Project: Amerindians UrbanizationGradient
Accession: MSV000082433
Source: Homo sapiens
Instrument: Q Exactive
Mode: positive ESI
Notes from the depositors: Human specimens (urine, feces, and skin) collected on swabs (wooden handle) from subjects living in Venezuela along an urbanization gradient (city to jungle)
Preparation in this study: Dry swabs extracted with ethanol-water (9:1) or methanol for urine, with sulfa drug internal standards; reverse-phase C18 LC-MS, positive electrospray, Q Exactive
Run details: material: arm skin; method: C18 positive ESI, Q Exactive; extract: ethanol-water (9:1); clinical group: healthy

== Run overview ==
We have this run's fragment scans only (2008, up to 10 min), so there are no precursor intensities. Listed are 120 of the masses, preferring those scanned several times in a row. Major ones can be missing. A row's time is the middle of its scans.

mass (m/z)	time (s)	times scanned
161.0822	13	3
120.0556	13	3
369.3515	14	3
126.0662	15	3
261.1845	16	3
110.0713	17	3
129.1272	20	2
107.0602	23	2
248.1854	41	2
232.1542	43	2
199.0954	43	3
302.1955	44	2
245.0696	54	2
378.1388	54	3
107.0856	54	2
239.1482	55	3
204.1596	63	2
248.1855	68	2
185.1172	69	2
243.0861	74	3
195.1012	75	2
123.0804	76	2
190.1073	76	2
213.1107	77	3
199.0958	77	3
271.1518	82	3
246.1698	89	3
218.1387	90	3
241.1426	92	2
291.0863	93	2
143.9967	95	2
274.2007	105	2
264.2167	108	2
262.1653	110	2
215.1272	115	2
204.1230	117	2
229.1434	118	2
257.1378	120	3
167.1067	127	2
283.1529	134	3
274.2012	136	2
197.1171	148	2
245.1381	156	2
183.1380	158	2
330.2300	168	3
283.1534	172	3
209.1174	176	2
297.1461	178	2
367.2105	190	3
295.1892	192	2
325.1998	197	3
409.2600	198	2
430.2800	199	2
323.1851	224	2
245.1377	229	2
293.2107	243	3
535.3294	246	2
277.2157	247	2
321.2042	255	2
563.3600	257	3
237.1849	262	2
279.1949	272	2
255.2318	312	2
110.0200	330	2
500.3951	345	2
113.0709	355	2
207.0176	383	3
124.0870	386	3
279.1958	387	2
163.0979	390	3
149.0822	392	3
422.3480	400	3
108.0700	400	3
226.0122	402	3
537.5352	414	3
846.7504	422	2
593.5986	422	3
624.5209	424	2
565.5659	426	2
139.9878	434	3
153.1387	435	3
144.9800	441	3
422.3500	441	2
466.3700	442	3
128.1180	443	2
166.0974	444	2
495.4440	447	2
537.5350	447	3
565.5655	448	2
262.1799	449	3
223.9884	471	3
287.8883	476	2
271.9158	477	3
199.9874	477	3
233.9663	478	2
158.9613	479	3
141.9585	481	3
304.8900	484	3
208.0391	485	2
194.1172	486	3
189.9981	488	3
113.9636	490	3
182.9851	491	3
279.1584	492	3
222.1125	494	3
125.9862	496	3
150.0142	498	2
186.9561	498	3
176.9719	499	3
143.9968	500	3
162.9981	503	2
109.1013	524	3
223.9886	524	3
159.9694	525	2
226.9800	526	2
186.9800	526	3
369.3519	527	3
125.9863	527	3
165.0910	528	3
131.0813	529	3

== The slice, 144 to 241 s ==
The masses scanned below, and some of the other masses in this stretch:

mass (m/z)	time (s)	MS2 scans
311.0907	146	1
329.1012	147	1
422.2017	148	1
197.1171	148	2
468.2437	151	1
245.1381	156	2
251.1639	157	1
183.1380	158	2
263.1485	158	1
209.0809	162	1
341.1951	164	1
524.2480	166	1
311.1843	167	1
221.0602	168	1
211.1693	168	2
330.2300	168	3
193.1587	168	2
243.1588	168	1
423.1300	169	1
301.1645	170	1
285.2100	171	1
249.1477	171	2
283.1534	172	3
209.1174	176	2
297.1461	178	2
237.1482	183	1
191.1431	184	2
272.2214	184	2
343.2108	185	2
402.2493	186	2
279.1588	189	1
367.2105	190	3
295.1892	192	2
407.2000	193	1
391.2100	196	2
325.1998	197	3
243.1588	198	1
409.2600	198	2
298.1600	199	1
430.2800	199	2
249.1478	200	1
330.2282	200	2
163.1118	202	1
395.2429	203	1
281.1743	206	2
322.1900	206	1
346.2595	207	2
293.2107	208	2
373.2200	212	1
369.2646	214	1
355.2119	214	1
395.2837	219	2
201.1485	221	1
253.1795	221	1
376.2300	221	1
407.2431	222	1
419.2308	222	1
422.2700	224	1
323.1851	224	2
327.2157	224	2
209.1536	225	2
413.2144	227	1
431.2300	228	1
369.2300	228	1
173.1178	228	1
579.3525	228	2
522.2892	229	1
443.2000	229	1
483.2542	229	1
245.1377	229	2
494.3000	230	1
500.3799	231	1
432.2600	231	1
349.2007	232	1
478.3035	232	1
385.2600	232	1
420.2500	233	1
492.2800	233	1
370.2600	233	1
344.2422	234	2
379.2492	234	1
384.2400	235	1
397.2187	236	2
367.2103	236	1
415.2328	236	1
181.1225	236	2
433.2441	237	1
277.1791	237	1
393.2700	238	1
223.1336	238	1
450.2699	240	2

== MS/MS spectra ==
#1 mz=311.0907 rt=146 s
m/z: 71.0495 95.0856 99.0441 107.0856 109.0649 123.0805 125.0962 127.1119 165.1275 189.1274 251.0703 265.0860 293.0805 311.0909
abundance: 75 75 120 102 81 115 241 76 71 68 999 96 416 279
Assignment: The ion is C18H15O5+. Confidence 1.00.
Annotated peaks:
311.0909 C18H15O5+ (precursor)
293.0805 C18H13O4+
265.0860 C17H13O3+
251.0703 C16H11O3+
109.0649 C7H9O+
99.0441 C5H7O2+
71.0495 C4H7O+

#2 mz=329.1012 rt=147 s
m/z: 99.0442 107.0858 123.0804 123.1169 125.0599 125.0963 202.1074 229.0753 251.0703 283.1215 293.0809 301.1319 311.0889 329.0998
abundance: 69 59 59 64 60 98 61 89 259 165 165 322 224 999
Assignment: Losses from the precursor: 2 H2O to 293.0809. Small ions: 125.0599 C7H9O2+, 123.1169 C9H15+, 107.0858 C8H11+, 99.0442 C5H7O2+.

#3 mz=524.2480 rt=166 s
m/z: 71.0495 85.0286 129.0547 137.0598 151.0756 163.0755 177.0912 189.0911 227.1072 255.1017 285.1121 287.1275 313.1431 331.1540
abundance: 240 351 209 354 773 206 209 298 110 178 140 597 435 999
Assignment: [M+NH4]+ of C26H34O10. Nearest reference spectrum Icariside E4, COc1cc(C2Oc3c(OC)cc(CCCO)cc3C2CO)ccc1OC1OC(C)C(O)C(O)C1O; the fit is partial, so an isomer is as likely. (Phenylpropanoids and polyketides / 2-arylbenzofuran flavonoids).
Annotated peaks:
331.1540 C19H23O5+
313.1431 C19H21O4+
287.1275 C17H19O4+
285.1121 C17H17O4+
255.1017 C16H15O3+
227.1072 C15H15O2+
189.0911 C12H13O2+
177.0912 C11H13O2+
163.0755 C10H11O2+
151.0756 C9H11O2+
137.0598 C8H9O2+
129.0547 C6H9O3+
85.0286 C4H5O2+
71.0495 C4H7O+

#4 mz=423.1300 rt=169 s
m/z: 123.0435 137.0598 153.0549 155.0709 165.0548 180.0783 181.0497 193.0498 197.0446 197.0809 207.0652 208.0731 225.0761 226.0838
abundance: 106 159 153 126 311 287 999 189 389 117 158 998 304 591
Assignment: Ion C20H23O10+, likely [M+H]+ of C20H22O10; structure open. Confidence 0.97.
Candidates for C20H22O10 [M+H]+, with the chance of each:
COc1cc(C(=O)C(CO)Oc2c(OC)cc(C(=O)O)cc2OC)cc(OC)c1O (47%)
other (53%)
Annotated peaks:
226.0838 C11H14O5+•
225.0761 C11H13O5+
208.0731 C11H12O4+•
207.0652 C11H11O4+
197.0809 C10H13O4+
197.0446 C9H9O5+
193.0498 C10H9O4+
181.0497 C9H9O4+
180.0783 C10H12O3+•
165.0548 C9H9O3+
155.0709 C8H11O3+
153.0549 C8H9O3+
137.0598 C8H9O2+
123.0435 C7H7O2+

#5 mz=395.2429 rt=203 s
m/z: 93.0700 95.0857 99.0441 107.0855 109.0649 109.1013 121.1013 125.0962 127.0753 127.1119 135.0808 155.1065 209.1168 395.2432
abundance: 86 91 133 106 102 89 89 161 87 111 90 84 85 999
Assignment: Tentative composition C22H35O6+. Confidence 0.67.
Annotated peaks:
395.2432 C22H35O6+ (precursor)
209.1168 C12H17O3+
155.1065 C9H15O2+
127.1119 C8H15O+
127.0753 C7H11O2+
109.1013 C8H13+
109.0649 C7H9O+
107.0855 C8H11+
99.0441 C5H7O2+
95.0857 C7H11+
93.0700 C7H9+

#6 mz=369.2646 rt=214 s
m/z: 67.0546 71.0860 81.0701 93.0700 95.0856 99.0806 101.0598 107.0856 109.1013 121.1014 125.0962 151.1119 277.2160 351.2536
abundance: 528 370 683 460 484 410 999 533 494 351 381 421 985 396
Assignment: Tentative composition C21H37O5+. Confidence 0.80.
Annotated peaks:
351.2536 C21H35O4+
277.2160 C18H29O2+
151.1119 C10H15O+
109.1013 C8H13+
107.0856 C8H11+
101.0598 C5H9O2+
99.0806 C6H11O+
95.0856 C7H11+
93.0700 C7H9+
81.0701 C6H9+
71.0860 C5H11+
67.0546 C5H7+

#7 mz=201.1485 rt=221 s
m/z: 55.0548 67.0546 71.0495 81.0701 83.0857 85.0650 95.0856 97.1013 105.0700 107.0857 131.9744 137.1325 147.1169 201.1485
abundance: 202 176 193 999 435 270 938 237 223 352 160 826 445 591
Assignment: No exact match. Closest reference: Brassylic acid, O=C(O)CCCCCCCCCCCC(=O)O ([M+H-H2O]+ 227.1642), shifted by -26.0157 (-C2H2). That gives C11H21O3+. The link is tentative.
Annotated peaks:
201.1485 C11H21O3+ (precursor)
147.1169 C11H15+
137.1325 C10H17+
107.0857 C8H11+
105.0700 C8H9+
97.1013 C7H13+
95.0856 C7H11+
85.0650 C5H9O+
83.0857 C6H11+
81.0701 C6H9+
71.0495 C4H7O+
67.0546 C5H7+
55.0548 C4H7+

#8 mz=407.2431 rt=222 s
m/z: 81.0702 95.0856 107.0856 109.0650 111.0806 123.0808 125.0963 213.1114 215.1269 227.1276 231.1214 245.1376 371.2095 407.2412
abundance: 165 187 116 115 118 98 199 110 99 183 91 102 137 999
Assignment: Level 4: C23H34O6 | [M+H]+.
Annotated peaks:
407.2412 C23H35O6+ (precursor)
245.1376 C12H21O5+
227.1276 C12H19O4+
213.1114 C11H17O4+
111.0806 C7H11O+
109.0650 C7H9O+
107.0856 C8H11+
95.0856 C7H11+
81.0702 C6H9+

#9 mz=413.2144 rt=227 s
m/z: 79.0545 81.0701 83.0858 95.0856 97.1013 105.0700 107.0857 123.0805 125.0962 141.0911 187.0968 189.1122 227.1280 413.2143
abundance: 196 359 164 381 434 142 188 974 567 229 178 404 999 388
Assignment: Tentative composition C19H34NaO8+.
Annotated peaks:
413.2143 C19H34NaO8+ (precursor)
227.1280 C12H19O4+
189.1122 C9H17O4+
187.0968 C9H15O4+
141.0911 C8H13O2+
107.0857 C8H11+
105.0700 C8H9+
97.1013 C7H13+
95.0856 C7H11+
83.0858 C6H11+
81.0701 C6H9+
79.0545 C6H7+

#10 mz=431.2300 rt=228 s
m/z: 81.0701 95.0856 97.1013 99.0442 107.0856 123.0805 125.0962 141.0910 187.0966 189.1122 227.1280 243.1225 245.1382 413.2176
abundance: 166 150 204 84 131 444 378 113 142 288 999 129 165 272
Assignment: Tentative composition C21H35O9+.
Annotated peaks:
413.2176 C21H33O8+
245.1382 C12H21O5+
243.1225 C12H19O5+
227.1280 C12H19O4+
189.1122 C9H17O4+
187.0966 C9H15O4+
141.0910 C8H13O2+
107.0856 C8H11+
99.0442 C5H7O2+
97.1013 C7H13+
95.0856 C7H11+
81.0701 C6H9+

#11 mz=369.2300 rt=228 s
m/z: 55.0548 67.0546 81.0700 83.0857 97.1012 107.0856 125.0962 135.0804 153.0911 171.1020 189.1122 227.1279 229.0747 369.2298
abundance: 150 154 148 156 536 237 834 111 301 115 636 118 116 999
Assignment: Small ions: 107.0856 C8H11+, 97.1012 C7H13+, 83.0857 C6H11+, 81.0700 C6H9+, 67.0546 C5H7+, 55.0548 C4H7+.

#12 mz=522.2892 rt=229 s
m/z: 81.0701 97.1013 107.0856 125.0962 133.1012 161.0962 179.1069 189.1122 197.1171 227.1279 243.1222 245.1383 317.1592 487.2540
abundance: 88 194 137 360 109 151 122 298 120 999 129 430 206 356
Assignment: Tentative composition C24H44NO11+.
Annotated peaks:
487.2540 C24H39O10+
317.1592 C15H25O7+
245.1383 C12H21O5+
243.1222 C12H19O5+
227.1279 C12H19O4+
197.1171 C11H17O3+
189.1122 C9H17O4+
179.1069 C11H15O2+
161.0962 C11H13O+
107.0856 C8H11+
97.1013 C7H13+
81.0701 C6H9+

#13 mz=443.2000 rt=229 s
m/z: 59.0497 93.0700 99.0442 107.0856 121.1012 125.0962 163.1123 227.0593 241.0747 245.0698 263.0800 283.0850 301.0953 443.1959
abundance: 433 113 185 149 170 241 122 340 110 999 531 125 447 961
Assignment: Small ions: 163.1123 C11H15O+, 107.0856 C8H11+, 99.0442 C5H7O2+, 93.0700 C7H9+, 59.0497 C3H7O+.

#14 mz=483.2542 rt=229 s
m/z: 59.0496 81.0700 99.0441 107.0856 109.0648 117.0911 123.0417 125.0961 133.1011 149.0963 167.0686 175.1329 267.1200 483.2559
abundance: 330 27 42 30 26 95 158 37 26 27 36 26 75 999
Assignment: Small ions: 149.0963 C10H13O+, 117.0911 C6H13O2+, 109.0648 C7H9O+, 107.0856 C8H11+, 99.0441 C5H7O2+, 81.0700 C6H9+, 59.0496 C3H7O+. Tentative formulas, best first: C23H40NaO9+ 0.10.

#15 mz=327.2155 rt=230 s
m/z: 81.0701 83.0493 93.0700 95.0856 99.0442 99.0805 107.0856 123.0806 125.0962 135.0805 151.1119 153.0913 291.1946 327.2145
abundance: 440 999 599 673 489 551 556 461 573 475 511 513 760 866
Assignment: Losses from the precursor: 2 H2O to 291.1946. Tentative formulas, best first: C18H31O5+ 0.87. If C18H31O5+: peaks explained: 291.1946 C18H27O3+, 153.0913 C9H13O2+, 151.1119 C10H15O+, 107.0856 C8H11+, 99.0805 C6H11O+, 99.0442 C5H7O2+, 95.0856 C7H11+, 93.0700 C7H9+, 83.0493 C5H7O+, 81.0701 C6H9+.

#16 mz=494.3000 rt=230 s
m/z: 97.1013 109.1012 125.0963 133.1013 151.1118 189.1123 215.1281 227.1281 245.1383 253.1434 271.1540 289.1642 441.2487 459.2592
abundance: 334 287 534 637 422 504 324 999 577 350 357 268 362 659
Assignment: Small ions: 151.1118 C10H15O+, 109.1012 C8H13+, 97.1013 C7H13+.

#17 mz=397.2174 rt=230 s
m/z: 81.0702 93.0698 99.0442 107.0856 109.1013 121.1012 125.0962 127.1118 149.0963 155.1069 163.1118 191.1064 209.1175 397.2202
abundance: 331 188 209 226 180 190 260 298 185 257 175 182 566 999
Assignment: Small ions: 163.1118 C11H15O+, 155.1069 C9H15O2+, 149.0963 C10H13O+, 127.1118 C8H15O+, 109.1013 C8H13+, 107.0856 C8H11+, 99.0442 C5H7O2+, 93.0698 C7H9+, 81.0702 C6H9+. Tentative formulas, best first: C16H33N2O9+ 0.23.

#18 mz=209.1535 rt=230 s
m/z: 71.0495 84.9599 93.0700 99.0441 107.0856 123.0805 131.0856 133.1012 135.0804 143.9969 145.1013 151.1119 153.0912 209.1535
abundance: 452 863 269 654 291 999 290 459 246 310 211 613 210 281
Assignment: Ion C13H21O2+, likely [M+H]+ of C13H20O2; structure open. Confidence 0.76.
Candidates for C13H20O2 [M+H]+, with the chance of each:
CC(=O)C=CC12OC1(C)CCCC2(C)C (11%)
3,5,5-trimethyl-4-(3-oxobutyl)cyclohex-2-en-1-one, CC(=O)CCC1C(C)=CC(=O)CC1(C)C (9%)
other (80%)
Annotated peaks:
209.1535 C13H21O2+ (precursor)
153.0912 C9H13O2+
151.1119 C10H15O+
145.1013 C11H13+
131.0856 C10H11+
107.0856 C8H11+
99.0441 C5H7O2+
93.0700 C7H9+
71.0495 C4H7O+

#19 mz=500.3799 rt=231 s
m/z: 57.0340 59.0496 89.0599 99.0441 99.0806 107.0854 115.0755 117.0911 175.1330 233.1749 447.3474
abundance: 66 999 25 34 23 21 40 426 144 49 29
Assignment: Likely PPG (8), CC(O)COC(C)COC(C)COC(C)COC(C)COC(C)COC(C)COC(C)CO (C24H50O9, [M+NH4]+). Confidence 0.71. Class: Organooxygen compounds.
Candidates for C24H50O9 [M+NH4]+, with the chance of each:
PPG (8), CC(O)COC(C)COC(C)COC(C)COC(C)COC(C)COC(C)COC(C)CO (71%)
CC(O)COC(C)COC(C)COC(C)COCC(C)OCC(C)OCC(C)OCC(C)O (6%)
other (23%)
Annotated peaks:
233.1749 C12H25O4+
175.1330 C9H19O3+
117.0911 C6H13O2+
115.0755 C6H11O2+
59.0496 C3H7O+
57.0340 C3H5O+

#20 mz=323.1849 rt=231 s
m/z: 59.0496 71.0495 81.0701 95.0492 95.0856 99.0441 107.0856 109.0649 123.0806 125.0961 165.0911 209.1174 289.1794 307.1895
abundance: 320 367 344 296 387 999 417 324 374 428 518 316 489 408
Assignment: The ion is C18H27O5+. Confidence 0.98.
Annotated peaks:
209.1174 C12H17O3+
165.0911 C10H13O2+
109.0649 C7H9O+
107.0856 C8H11+
99.0441 C5H7O2+
95.0856 C7H11+
95.0492 C6H7O+
81.0701 C6H9+
71.0495 C4H7O+
59.0496 C3H7O+

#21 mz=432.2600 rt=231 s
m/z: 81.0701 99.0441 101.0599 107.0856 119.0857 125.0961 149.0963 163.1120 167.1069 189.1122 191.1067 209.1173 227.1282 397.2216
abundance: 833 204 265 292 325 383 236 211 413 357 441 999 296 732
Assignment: Ion C21H38NO8+, likely [M+NH4]+ of C21H34O8; structure open. Confidence 0.99.
Annotated peaks:
397.2216 C21H33O7+
227.1282 C12H19O4+
209.1173 C12H17O3+
191.1067 C12H15O2+
189.1122 C9H17O4+
167.1069 C10H15O2+
163.1120 C11H15O+
149.0963 C10H13O+
119.0857 C9H11+
107.0856 C8H11+
101.0599 C5H9O2+
99.0441 C5H7O2+
81.0701 C6H9+

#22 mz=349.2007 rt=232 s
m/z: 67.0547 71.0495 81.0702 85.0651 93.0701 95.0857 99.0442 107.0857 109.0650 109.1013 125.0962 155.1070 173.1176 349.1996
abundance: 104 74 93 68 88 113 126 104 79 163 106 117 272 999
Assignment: Tentative composition C18H30NaO5+. Confidence 0.67.
Annotated peaks:
349.1996 C18H30NaO5+ (precursor)
173.1176 C9H17O3+
155.1070 C9H15O2+
109.1013 C8H13+
109.0650 C7H9O+
107.0857 C8H11+
99.0442 C5H7O2+
95.0857 C7H11+
93.0701 C7H9+
85.0651 C5H9O+
81.0702 C6H9+
71.0495 C4H7O+
67.0547 C5H7+

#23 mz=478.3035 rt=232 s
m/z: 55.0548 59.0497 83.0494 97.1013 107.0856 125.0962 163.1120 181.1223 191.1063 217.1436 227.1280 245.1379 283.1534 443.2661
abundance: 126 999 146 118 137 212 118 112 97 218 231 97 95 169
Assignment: Ion C23H44NO9+, likely [M+NH4]+ of C23H40O9; structure open. Confidence 0.85.
Annotated peaks:
443.2661 C23H39O8+
245.1379 C12H21O5+
227.1280 C12H19O4+
217.1436 C11H21O4+
191.1063 C12H15O2+
181.1223 C11H17O2+
163.1120 C11H15O+
107.0856 C8H11+
97.1013 C7H13+
83.0494 C5H7O+
59.0497 C3H7O+
55.0548 C4H7+

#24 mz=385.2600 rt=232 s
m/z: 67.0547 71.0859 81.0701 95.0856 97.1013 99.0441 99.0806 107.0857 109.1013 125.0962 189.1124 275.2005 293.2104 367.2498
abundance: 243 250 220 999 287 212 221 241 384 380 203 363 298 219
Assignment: Tentative composition C21H37O6+. Confidence 0.56.
Annotated peaks:
367.2498 C21H35O5+
293.2104 C18H29O3+
275.2005 C18H27O2+
189.1124 C9H17O4+
109.1013 C8H13+
107.0857 C8H11+
99.0806 C6H11O+
99.0441 C5H7O2+
97.1013 C7H13+
95.0856 C7H11+
81.0701 C6H9+
71.0859 C5H11+
67.0547 C5H7+

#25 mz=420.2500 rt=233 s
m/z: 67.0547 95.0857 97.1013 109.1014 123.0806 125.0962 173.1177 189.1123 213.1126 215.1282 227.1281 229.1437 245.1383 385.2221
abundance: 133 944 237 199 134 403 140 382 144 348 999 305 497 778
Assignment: Small ions: 173.1177 C9H17O3+, 109.1014 C8H13+, 97.1013 C7H13+, 95.0857 C7H11+, 67.0547 C5H7+.

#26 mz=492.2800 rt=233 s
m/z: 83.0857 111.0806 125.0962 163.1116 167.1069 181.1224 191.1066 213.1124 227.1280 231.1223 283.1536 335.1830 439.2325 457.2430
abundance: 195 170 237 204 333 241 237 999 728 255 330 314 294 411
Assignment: Tentative composition C23H42NO10+.
Annotated peaks:
457.2430 C23H37O9+
439.2325 C23H35O8+
283.1536 C15H23O5+
231.1223 C11H19O5+
227.1280 C12H19O4+
213.1124 C11H17O4+
191.1066 C12H15O2+
181.1224 C11H17O2+
167.1069 C10H15O2+
163.1116 C11H15O+
111.0806 C7H11O+
83.0857 C6H11+

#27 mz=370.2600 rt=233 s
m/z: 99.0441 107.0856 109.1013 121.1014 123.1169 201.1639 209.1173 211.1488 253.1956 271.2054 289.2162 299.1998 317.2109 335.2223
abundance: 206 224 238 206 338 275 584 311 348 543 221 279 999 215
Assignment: Tentative composition C20H36NO5+. Confidence 0.59.
Annotated peaks:
335.2223 C20H31O4+
317.2109 C20H29O3+
299.1998 C20H27O2+
289.2162 C19H29O2+
271.2054 C19H27O+
253.1956 C19H25+
209.1173 C12H17O3+
201.1639 C15H21+
123.1169 C9H15+
109.1013 C8H13+
107.0856 C8H11+
99.0441 C5H7O2+

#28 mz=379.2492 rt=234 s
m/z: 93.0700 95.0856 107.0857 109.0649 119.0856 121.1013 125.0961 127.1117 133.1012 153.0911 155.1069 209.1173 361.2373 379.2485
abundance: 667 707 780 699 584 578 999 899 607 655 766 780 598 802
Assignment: Ion C22H35O5+, likely [M+H]+ of C22H34O5; structure open. Confidence 0.82.
Annotated peaks:
379.2485 C22H35O5+ (precursor)
361.2373 C22H33O4+
209.1173 C12H17O3+
155.1069 C9H15O2+
153.0911 C9H13O2+
127.1117 C8H15O+
119.0856 C9H11+
109.0649 C7H9O+
107.0857 C8H11+
95.0856 C7H11+
93.0700 C7H9+

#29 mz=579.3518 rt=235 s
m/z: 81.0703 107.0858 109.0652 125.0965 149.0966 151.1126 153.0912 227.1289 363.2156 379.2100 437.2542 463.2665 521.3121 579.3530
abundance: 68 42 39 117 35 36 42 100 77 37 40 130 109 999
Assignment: Tentative composition C32H51O9+. This scan alone may not settle the call. Confidence 0.80.
Annotated peaks:
579.3530 C32H51O9+ (precursor)
521.3121 C29H45O8+
437.2542 C24H37O7+
363.2156 C21H31O5+
227.1289 C12H19O4+
153.0912 C9H13O2+
151.1126 C10H15O+
149.0966 C10H13O+
109.0652 C7H9O+
107.0858 C8H11+
81.0703 C6H9+

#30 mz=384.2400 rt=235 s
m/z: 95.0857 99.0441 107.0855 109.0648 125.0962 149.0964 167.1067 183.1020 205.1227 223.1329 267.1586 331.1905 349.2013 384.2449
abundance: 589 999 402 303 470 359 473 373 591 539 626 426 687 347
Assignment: Ion C20H34NO6+, likely [M+NH4]+ of C20H30O6; structure open. Confidence 0.93.
Annotated peaks:
349.2013 C20H29O5+
331.1905 C20H27O4+
267.1586 C15H23O4+
223.1329 C13H19O3+
205.1227 C13H17O2+
183.1020 C10H15O3+
167.1067 C10H15O2+
149.0964 C10H13O+
109.0648 C7H9O+
107.0855 C8H11+
99.0441 C5H7O2+
95.0857 C7H11+

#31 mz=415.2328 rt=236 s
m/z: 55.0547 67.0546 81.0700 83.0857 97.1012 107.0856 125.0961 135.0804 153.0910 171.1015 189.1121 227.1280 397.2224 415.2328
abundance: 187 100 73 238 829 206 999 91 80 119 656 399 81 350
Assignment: Elutes with scan 21, and together they fit one molecule, C21H34O8, as [M+NH4]+ there and [M+H]+ here. So this ion is probably C21H35O8+.
Annotated peaks:
415.2328 C21H35O8+ (precursor)
397.2224 C21H33O7+
227.1280 C12H19O4+
189.1121 C9H17O4+
171.1015 C9H15O3+
153.0910 C9H13O2+
107.0856 C8H11+
97.1012 C7H13+
83.0857 C6H11+
81.0700 C6H9+
67.0546 C5H7+
55.0547 C4H7+

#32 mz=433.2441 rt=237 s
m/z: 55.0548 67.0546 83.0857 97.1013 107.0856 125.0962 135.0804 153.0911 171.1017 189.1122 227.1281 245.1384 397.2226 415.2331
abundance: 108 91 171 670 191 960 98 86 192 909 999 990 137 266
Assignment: Tentative composition C21H37O9+.
Annotated peaks:
415.2331 C21H35O8+
397.2226 C21H33O7+
245.1384 C12H21O5+
227.1281 C12H19O4+
189.1122 C9H17O4+
171.1017 C9H15O3+
153.0911 C9H13O2+
107.0856 C8H11+
97.1013 C7H13+
83.0857 C6H11+
67.0546 C5H7+
55.0548 C4H7+

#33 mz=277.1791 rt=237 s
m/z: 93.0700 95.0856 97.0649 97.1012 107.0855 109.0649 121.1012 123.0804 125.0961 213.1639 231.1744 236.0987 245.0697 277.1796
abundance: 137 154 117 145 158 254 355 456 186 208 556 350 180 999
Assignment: The ion is C17H25O3+. Confidence 1.00.
Candidates for C17H24O3 [M+H]+, with the chance of each:
13-Keto-8(14)-Podocarpen-18-oic acid, CC1(C(=O)O)CCCC2(C)C3CCC(=O)C=C3CCC12 (44%)
other (56%)
Annotated peaks:
277.1796 C17H25O3+ (precursor)
231.1744 C16H23O+
213.1639 C16H21+
109.0649 C7H9O+
107.0855 C8H11+
97.1012 C7H13+
97.0649 C6H9O+
95.0856 C7H11+
93.0700 C7H9+

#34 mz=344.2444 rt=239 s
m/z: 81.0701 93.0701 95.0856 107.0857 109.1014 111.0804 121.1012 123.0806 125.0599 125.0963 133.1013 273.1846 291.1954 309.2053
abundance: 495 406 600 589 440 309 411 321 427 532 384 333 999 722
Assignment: Ion C18H34NO5+, likely [M+NH4]+ of C18H30O5; structure open. Confidence 0.94.
Annotated peaks:
309.2053 C18H29O4+
291.1954 C18H27O3+
273.1846 C18H25O2+
125.0599 C7H9O2+
111.0804 C7H11O+
109.1014 C8H13+
107.0857 C8H11+
95.0856 C7H11+
93.0701 C7H9+
81.0701 C6H9+

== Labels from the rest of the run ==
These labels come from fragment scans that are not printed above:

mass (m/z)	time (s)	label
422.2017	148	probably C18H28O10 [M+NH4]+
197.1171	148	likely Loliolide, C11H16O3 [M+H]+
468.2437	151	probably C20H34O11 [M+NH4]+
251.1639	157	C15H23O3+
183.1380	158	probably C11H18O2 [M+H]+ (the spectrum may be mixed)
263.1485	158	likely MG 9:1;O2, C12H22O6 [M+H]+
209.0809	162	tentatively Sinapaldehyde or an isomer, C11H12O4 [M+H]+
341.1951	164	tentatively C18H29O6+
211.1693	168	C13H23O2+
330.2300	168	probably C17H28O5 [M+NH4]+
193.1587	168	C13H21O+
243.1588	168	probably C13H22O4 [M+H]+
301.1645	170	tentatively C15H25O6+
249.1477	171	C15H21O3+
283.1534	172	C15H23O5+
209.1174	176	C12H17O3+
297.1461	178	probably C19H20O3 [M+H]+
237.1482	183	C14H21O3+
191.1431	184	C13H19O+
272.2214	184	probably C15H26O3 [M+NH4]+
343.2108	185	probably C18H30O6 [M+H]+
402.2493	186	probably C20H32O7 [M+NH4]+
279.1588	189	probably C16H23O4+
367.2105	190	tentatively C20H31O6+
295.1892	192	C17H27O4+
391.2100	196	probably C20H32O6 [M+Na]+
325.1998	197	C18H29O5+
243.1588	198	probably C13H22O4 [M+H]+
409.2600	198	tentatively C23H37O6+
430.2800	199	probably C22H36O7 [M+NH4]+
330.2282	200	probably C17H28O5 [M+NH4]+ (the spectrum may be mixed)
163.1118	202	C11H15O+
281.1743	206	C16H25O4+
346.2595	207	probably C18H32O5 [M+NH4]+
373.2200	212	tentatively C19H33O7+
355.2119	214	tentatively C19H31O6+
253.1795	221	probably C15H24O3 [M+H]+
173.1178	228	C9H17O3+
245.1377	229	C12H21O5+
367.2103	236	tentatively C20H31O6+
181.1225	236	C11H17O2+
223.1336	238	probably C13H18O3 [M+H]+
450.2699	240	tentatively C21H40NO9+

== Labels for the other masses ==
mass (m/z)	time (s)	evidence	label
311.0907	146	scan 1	C18H15O5+
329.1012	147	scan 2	no label
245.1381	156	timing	probably [M+H-H2O]+ of the molecule that gives 263.1485 (likely MG 9:1;O2)
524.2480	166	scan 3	tentatively Icariside E4 or an isomer, C26H34O10 [M+NH4]+
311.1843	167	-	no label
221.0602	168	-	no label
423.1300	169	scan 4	probably C20H22O10 [M+H]+
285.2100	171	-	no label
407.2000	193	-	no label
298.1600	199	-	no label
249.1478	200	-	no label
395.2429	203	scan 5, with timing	probably [M+H-H2O]+ of the molecule that gives 430.2800 (C22H36O7)
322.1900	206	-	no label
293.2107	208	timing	probably [M+H-2H2O]+ of the molecule that gives 346.2595 (C18H32O5)
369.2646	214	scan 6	tentatively C21H37O5+
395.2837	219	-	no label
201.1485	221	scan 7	C11H21O3+
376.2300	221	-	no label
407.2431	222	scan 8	probably C23H34O6 [M+H]+
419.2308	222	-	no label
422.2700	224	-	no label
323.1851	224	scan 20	C18H27O5+
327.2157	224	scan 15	no label
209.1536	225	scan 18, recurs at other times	probably C13H20O2 [M+H]+ (perhaps background, or a peak's tail)
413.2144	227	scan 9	tentatively C19H34NaO8+
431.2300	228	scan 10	tentatively C21H35O9+
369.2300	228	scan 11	no label
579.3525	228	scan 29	tentatively C32H51O9+
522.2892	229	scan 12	tentatively C24H44NO11+
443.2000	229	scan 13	no label
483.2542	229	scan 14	no label
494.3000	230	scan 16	no label
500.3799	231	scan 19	likely PPG (8), C24H50O9 [M+NH4]+, usually a lab contaminant
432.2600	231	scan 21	probably C21H34O8 [M+NH4]+
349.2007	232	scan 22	tentatively C18H30NaO5+
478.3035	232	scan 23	probably C23H40O9 [M+NH4]+
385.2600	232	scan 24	tentatively C21H37O6+
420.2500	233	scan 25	no label
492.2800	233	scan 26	tentatively C23H42NO10+
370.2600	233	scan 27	tentatively C20H36NO5+
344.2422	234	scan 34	probably C18H30O5 [M+NH4]+
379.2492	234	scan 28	probably C22H34O5 [M+H]+
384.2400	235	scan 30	probably C20H30O6 [M+NH4]+
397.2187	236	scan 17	no label
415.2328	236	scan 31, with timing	probably [M+H]+ of the molecule that gives 432.2600 (C21H34O8)
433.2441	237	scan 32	tentatively C21H37O9+
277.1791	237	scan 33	C17H25O3+
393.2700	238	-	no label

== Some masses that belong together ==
- At 158 s, 2 masses probably come from one molecule, likely MG 9:1;O2 (C12H22O6): 263.1485 [M+H]+ and 245.1381 [M+H-H2O]+.
- At 199 s, 2 masses probably come from one molecule, C22H36O7: 430.2800 [M+NH4]+ and 395.2429 [M+H-H2O]+.
- At 207 s, 2 masses probably come from one molecule, C18H32O5: 346.2595 [M+NH4]+ and 293.2107 [M+H-2H2O]+.
- At 231 s, 2 masses probably come from one molecule, C21H34O8: 432.2600 [M+NH4]+ and 415.2328 [M+H]+.